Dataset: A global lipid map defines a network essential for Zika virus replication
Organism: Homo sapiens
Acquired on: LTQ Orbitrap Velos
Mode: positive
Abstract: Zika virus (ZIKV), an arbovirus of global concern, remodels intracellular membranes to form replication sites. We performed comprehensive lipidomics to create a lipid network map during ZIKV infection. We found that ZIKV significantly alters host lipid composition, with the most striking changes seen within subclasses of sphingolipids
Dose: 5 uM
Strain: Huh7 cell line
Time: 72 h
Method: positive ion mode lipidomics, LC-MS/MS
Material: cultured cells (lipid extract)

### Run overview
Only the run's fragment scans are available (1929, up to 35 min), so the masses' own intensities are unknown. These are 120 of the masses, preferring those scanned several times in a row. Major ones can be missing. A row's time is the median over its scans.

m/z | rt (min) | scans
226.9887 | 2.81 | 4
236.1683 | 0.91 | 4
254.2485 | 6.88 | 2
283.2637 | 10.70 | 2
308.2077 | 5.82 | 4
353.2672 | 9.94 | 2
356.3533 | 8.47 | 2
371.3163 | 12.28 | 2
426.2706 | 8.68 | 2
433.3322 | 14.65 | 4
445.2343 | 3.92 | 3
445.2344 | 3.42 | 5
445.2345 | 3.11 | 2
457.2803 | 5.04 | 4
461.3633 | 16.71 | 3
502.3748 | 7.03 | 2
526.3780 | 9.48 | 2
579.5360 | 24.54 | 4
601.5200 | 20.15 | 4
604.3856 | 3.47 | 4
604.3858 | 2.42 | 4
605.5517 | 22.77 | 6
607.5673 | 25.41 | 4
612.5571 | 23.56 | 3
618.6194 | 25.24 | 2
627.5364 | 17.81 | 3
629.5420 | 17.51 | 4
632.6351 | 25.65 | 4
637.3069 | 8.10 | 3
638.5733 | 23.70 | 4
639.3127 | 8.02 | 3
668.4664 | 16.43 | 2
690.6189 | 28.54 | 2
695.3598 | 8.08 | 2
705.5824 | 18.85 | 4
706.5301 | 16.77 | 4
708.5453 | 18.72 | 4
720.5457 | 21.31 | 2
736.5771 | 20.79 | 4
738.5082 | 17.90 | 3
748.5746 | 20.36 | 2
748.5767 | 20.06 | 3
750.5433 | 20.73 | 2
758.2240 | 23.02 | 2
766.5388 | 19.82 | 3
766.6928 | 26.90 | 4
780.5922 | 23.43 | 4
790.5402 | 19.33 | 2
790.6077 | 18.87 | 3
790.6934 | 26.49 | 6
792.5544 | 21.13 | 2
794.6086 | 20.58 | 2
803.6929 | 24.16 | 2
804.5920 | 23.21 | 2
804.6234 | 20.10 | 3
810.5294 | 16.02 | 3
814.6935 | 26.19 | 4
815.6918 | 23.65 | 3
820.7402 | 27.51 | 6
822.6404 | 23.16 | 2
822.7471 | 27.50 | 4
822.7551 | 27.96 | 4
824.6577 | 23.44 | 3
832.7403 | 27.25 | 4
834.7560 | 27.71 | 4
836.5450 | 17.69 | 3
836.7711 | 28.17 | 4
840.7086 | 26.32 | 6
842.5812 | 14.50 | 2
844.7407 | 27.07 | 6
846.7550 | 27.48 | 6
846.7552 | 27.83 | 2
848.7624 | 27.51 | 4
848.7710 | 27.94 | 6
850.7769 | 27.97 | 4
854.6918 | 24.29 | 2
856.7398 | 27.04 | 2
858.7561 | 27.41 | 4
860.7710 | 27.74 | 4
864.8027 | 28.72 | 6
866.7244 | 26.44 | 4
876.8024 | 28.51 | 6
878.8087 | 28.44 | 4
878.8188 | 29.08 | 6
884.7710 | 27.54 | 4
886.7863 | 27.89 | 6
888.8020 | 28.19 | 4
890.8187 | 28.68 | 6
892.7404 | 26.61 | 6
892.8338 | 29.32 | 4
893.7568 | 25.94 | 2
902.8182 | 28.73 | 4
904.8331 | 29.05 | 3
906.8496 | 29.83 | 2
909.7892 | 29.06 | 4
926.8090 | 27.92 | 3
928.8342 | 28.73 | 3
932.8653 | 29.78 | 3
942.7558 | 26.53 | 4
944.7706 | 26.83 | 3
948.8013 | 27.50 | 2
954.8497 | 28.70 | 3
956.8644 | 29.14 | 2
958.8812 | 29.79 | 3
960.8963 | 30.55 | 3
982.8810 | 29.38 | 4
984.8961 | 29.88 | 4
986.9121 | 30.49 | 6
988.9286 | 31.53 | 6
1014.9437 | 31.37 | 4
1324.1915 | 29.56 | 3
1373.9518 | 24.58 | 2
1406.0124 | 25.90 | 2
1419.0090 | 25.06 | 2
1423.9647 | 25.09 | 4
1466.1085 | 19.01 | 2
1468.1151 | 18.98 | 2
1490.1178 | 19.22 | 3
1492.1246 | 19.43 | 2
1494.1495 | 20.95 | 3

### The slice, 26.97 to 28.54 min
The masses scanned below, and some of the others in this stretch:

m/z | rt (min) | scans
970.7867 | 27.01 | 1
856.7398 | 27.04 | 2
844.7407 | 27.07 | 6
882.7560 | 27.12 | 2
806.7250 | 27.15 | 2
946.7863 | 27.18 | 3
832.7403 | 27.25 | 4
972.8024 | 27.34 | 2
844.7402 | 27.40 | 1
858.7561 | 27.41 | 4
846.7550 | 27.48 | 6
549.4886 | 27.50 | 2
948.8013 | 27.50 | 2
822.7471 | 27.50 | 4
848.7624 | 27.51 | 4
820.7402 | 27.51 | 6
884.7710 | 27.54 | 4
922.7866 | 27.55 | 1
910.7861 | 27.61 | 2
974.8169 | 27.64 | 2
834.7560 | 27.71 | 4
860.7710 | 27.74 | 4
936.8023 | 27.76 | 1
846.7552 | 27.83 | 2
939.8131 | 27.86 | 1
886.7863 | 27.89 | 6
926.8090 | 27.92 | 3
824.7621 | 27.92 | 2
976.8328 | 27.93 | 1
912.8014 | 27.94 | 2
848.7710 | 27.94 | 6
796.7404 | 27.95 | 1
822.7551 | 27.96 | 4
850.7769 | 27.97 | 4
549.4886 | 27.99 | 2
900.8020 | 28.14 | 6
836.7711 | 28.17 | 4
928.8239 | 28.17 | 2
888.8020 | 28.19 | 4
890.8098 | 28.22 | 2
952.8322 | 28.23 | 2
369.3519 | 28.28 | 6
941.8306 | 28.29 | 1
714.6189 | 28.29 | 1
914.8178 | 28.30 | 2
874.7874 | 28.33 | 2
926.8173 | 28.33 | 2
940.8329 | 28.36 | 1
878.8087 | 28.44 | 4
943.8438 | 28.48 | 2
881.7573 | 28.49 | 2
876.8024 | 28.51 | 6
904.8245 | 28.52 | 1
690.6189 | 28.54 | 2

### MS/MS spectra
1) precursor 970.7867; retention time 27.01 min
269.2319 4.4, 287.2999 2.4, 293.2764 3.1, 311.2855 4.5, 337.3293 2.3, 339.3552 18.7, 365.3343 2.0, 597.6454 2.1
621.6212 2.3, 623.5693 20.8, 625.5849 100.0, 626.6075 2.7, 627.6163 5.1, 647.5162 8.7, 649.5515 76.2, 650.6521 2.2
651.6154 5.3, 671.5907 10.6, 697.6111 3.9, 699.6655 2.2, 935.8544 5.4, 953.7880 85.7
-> Best ion formula, uncertain: C63H104NO6+.

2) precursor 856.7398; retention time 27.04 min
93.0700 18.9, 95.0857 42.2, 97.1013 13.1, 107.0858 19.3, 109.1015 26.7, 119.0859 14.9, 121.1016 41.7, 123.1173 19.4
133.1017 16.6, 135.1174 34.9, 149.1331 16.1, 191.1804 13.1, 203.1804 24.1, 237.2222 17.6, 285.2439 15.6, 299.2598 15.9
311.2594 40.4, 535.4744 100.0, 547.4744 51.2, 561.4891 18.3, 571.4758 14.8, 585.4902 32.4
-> [M+NH4]+ of TG 51:5, C54H94O6 (rule-based lipid annotation).
Peak formulas, by exact mass:
93.0700 C7H9+
95.0857 C7H11+
97.1013 C7H13+
107.0858 C8H11+
109.1015 C8H13+
119.0859 C9H11+
121.1016 C9H13+
123.1173 C9H15+
133.1017 C10H13+
135.1174 C10H15+
149.1331 C11H17+
191.1804 C14H23+
203.1804 C15H23+
237.2222 C16H29O+
285.2439 C17H33O3+
299.2598 C18H35O3+
311.2594 C19H35O3+
535.4744 C34H63O4+
547.4744 C35H63O4+
561.4891 C36H65O4+
571.4758 C37H63O4+
585.4902 C38H65O4+

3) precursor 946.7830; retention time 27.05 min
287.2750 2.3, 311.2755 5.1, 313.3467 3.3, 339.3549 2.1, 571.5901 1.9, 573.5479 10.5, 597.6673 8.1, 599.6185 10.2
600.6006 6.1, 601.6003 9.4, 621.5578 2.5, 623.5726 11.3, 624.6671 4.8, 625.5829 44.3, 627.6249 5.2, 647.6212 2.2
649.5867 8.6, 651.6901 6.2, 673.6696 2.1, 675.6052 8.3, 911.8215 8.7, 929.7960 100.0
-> Best ion formula, uncertain: C61H102NO6+. What was isolated is the M+2 isotope of that ion.

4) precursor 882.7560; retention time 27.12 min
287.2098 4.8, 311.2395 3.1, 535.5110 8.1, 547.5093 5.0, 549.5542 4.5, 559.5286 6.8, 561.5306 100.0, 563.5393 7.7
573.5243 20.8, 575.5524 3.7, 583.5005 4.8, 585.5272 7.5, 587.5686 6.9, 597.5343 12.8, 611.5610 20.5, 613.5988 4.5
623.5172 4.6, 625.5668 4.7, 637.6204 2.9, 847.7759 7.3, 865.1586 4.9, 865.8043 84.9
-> Composition C56H100NO6+; not identified further. Class: Glycerolipids.
Peak formulas, by exact mass:
535.5110 C35H67O3+
547.5093 C36H67O3+
561.5306 C40H67N+•
563.5393 C37H71O3+
573.5243 C38H69O3+
585.5272 C39H69O3+
611.5610 C38H75O5+

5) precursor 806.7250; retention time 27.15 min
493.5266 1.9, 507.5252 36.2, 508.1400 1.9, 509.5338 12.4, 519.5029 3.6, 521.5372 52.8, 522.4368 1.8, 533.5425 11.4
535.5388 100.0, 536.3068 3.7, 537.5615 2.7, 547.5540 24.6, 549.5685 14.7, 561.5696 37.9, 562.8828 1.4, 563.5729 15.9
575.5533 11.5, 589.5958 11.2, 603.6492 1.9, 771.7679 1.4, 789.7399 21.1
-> Composition C50H96NO6+; not identified further. This scan alone may not settle the call.

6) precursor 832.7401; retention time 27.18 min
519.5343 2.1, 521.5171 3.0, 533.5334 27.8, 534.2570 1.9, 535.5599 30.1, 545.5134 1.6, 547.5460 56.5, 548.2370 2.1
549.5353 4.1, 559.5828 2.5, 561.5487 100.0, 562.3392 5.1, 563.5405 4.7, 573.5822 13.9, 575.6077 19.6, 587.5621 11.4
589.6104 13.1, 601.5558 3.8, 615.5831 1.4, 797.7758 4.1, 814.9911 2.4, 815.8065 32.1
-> Best ion formula, uncertain: C52H98NO6+. This scan alone may not settle the call.
Peak formulas, by exact mass:
533.5334 C36H69O2+
547.5460 C37H71O2+
563.5405 C37H71O3+
587.5621 C36H75O5+

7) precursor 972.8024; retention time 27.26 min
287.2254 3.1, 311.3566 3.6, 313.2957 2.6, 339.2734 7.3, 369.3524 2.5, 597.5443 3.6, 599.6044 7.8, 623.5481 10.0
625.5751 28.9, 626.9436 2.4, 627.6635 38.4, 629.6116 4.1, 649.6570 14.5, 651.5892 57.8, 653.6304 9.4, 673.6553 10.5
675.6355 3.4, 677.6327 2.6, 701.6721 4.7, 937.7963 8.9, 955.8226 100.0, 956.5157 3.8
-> Best ion formula, uncertain: C63H106NO6+.

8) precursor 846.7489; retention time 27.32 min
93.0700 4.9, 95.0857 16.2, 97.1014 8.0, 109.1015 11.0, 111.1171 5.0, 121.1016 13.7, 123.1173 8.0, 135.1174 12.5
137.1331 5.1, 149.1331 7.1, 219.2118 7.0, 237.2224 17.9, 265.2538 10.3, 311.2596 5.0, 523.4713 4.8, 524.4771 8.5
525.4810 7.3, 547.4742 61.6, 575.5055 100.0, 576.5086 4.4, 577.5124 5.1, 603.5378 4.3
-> Best ion formula, uncertain: C53H98NO6+. What was isolated is the M+2 isotope of that ion.

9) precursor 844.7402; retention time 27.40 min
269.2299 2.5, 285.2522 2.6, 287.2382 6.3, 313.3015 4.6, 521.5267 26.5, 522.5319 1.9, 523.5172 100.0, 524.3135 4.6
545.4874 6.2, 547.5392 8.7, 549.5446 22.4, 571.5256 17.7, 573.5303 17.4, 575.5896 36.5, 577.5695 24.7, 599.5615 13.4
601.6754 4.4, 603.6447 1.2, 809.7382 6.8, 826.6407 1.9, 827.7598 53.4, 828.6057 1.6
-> Best ion formula, uncertain: C53H98NO6+.

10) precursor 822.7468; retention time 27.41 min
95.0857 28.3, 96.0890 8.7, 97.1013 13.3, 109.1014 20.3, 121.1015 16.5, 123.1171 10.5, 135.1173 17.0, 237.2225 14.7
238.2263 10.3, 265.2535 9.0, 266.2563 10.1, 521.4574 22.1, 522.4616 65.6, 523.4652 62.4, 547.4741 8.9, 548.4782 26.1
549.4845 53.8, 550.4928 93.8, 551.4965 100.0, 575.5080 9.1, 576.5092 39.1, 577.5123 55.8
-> Best ion formula, uncertain: C51H98NO6+. What was isolated is the M+2 isotope of that ion.

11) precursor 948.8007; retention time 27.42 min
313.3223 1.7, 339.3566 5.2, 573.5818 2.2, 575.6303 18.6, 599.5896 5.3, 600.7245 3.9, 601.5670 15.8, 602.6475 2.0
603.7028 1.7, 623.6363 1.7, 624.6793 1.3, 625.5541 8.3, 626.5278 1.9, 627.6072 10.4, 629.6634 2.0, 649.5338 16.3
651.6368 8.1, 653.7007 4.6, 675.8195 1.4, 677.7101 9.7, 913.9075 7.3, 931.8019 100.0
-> Best ion formula, uncertain: C61H106NO6+.
Peak formulas, by exact mass:
627.6072 C43H79O2+
653.7007 C47H89+
931.8019 C61H105NO5+•

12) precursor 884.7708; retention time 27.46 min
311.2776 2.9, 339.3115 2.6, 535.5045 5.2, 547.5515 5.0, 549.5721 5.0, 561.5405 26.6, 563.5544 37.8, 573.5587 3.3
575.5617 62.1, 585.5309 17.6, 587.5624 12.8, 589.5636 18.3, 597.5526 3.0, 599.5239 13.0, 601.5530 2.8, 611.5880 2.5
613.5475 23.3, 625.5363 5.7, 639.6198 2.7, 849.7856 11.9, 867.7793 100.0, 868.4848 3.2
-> Composition C56H102NO6+; not identified further.

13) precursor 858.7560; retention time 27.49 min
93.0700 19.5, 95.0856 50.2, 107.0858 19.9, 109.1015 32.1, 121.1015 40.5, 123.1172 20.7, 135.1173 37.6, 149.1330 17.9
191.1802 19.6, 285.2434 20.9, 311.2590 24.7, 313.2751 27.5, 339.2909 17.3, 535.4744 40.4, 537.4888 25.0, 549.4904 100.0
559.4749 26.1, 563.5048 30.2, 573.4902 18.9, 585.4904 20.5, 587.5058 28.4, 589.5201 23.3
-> Lipid: TG 51:4 (C54H96O6, [M+NH4]+).
Peak formulas, by exact mass:
93.0700 C7H9+
95.0856 C7H11+
107.0858 C8H11+
109.1015 C8H13+
121.1015 C9H13+
123.1172 C9H15+
135.1173 C10H15+
149.1330 C11H17+
191.1802 C14H23+
285.2434 C17H33O3+
311.2590 C19H35O3+
313.2751 C19H37O3+
339.2909 C21H39O3+
535.4744 C34H63O4+
537.4888 C34H65O4+
549.4904 C35H65O4+
559.4749 C36H63O4+
563.5048 C36H67O4+
573.4902 C37H65O4+
585.4904 C38H65O4+
587.5058 C38H67O4+
589.5201 C38H69O4+

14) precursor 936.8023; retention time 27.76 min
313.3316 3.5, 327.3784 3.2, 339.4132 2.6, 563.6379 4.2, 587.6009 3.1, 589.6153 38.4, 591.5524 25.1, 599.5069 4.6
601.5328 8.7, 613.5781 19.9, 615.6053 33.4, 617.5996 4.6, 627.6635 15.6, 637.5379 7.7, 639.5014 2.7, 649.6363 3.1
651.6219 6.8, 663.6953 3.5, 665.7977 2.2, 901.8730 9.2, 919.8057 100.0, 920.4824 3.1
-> Best ion formula, uncertain: C60H106NO6+. Class: Glycerolipids.
Peak formulas, by exact mass:
591.5524 C42H71O+
599.5069 C39H67O4+
613.5781 C38H77O5+
919.8057 C60H105NO5+•

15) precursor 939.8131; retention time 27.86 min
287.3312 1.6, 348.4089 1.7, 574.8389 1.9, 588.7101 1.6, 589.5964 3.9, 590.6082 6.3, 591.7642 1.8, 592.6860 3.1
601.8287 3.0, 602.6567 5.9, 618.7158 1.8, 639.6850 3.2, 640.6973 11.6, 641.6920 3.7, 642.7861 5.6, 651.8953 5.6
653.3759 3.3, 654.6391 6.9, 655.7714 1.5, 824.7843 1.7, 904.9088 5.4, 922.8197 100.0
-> Best ion formula, uncertain: C59H107N2O6+. This ion alone may not settle the call. Much of the strong signal is not assigned to this ion.

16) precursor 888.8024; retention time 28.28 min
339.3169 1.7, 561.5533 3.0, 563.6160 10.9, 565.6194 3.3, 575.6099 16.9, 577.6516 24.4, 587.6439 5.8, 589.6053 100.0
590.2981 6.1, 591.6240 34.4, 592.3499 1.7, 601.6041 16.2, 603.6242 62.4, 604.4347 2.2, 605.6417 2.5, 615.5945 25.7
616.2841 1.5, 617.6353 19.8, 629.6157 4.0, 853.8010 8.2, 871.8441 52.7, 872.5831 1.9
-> Best ion formula, uncertain: C56H106NO6+.

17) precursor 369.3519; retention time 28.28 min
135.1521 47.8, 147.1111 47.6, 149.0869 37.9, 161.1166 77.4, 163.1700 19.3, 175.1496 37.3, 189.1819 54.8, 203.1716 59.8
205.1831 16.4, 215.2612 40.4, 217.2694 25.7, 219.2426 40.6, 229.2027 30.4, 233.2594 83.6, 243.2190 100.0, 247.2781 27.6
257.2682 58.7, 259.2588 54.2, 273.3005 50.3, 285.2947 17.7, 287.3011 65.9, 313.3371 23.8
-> Composition C27H45+; not identified further. This scan alone may not settle the call. Much of the strong signal is not assigned to this ion.

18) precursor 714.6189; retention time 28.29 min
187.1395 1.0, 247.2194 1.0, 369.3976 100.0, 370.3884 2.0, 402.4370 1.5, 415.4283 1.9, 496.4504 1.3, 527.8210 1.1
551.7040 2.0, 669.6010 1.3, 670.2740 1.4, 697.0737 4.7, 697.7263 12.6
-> Best ion formula, uncertain: C47H81NNaO2+. This ion alone may not settle the call.

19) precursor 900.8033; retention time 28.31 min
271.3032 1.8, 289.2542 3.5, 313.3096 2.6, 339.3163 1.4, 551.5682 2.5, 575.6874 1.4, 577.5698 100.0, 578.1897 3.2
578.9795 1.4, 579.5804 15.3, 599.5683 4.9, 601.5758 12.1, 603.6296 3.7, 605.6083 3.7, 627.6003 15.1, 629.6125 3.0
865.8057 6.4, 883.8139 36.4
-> Best ion formula, uncertain: C57H106NO6+.
Peak formulas, by exact mass:
577.5698 C42H73+
601.5758 C37H77O5+

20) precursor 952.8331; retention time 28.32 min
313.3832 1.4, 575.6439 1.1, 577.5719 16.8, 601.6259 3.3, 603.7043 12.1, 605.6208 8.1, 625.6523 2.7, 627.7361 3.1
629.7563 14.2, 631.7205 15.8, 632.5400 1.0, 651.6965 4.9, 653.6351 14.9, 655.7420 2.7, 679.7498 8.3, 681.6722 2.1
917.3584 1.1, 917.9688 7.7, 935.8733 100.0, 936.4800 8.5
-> Best ion formula, uncertain: C61H110NO6+. Much of the strong signal is not assigned to this ion.

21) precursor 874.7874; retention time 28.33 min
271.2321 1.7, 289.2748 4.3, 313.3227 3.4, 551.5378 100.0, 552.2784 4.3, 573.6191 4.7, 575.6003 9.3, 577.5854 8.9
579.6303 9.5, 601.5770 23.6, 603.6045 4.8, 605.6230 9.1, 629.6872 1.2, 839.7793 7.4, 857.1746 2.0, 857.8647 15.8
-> Best ion formula, uncertain: C55H104NO6+.

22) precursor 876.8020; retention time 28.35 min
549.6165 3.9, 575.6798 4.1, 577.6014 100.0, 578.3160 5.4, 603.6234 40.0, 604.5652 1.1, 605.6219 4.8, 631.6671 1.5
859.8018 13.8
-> Composition C55H106NO6+; not identified further. This scan alone may not settle the call.

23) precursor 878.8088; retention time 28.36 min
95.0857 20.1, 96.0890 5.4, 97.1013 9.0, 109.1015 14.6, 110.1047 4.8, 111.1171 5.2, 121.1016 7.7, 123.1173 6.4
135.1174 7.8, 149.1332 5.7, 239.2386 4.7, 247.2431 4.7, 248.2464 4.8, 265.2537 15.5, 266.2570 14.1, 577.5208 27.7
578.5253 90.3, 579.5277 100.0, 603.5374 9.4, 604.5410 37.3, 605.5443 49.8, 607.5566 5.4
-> Best ion formula, uncertain: C55H106NO6+. What was isolated is the M+2 isotope of that ion.

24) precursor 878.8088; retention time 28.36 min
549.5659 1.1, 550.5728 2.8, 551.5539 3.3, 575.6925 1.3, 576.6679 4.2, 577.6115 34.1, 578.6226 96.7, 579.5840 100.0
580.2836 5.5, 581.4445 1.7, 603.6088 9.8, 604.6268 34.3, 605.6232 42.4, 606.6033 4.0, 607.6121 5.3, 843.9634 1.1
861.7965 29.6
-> Best ion formula, uncertain: C55H106NO6+. What was isolated is the M+2 isotope of that ion.

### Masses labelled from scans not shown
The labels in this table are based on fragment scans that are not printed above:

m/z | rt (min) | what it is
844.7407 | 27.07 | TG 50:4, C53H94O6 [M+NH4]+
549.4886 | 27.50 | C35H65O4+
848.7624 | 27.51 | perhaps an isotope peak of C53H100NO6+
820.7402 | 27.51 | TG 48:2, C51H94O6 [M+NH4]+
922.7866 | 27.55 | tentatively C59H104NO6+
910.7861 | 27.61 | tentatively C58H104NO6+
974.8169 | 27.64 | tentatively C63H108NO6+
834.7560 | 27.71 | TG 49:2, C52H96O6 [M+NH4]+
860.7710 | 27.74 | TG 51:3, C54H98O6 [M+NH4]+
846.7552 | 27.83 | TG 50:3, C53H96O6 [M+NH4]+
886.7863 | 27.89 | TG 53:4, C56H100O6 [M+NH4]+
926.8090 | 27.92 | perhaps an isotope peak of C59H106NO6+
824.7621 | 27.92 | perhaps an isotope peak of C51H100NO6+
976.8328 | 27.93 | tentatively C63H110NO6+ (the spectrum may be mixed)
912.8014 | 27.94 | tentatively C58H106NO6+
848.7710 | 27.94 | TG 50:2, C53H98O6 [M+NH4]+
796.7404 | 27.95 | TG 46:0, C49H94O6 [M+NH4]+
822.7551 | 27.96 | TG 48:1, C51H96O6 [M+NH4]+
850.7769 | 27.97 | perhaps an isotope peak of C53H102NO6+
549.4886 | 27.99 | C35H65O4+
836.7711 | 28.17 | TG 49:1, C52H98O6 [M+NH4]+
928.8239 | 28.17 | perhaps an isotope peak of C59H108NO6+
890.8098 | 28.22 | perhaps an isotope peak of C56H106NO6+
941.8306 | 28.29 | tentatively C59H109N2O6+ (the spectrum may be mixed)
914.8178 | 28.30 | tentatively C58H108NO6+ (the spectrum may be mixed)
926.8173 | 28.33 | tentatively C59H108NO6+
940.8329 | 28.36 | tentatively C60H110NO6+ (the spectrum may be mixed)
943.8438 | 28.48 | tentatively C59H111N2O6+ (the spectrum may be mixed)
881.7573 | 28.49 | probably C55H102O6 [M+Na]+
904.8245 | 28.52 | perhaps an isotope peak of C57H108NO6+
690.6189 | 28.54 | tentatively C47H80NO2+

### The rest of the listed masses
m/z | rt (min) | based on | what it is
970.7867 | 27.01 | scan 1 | tentatively C63H104NO6+
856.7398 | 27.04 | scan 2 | TG 51:5, C54H94O6 [M+NH4]+
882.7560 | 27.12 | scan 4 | C56H100NO6+
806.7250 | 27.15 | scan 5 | probably C50H96NO6+
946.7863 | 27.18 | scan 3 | perhaps an isotope peak of C61H102NO6+
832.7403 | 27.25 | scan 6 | tentatively C52H98NO6+
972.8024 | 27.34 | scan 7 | tentatively C63H106NO6+
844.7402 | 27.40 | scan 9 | tentatively C53H98NO6+
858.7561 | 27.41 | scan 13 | TG 51:4, C54H96O6 [M+NH4]+
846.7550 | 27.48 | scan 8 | perhaps an isotope peak of C53H98NO6+
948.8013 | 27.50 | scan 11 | tentatively C61H106NO6+
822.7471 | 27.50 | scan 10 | perhaps an isotope peak of C51H98NO6+
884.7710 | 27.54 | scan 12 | probably C56H102NO6+
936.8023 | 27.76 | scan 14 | tentatively C60H106NO6+
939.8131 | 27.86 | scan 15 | tentatively C59H107N2O6+ (the spectrum may be mixed)
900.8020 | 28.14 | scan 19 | tentatively C57H106NO6+
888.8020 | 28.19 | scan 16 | tentatively C56H106NO6+
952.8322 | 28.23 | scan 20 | tentatively C61H110NO6+ (the spectrum may be mixed)
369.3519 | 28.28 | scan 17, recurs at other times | probably C27H45+ (the spectrum may be mixed) (perhaps background, or a peak's tail)
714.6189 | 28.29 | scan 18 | tentatively C47H81NNaO2+
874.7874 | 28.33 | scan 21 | tentatively C55H104NO6+
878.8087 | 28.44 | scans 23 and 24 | perhaps an isotope peak of C55H106NO6+
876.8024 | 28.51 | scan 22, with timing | probably [M+NH4]+ of the molecule that gives 881.7573 (C55H102O6)

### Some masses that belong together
- At 28.49 min, 2 masses probably come from one molecule, C55H102O6: 881.7573 [M+Na]+ and 876.8024 [M+NH4]+.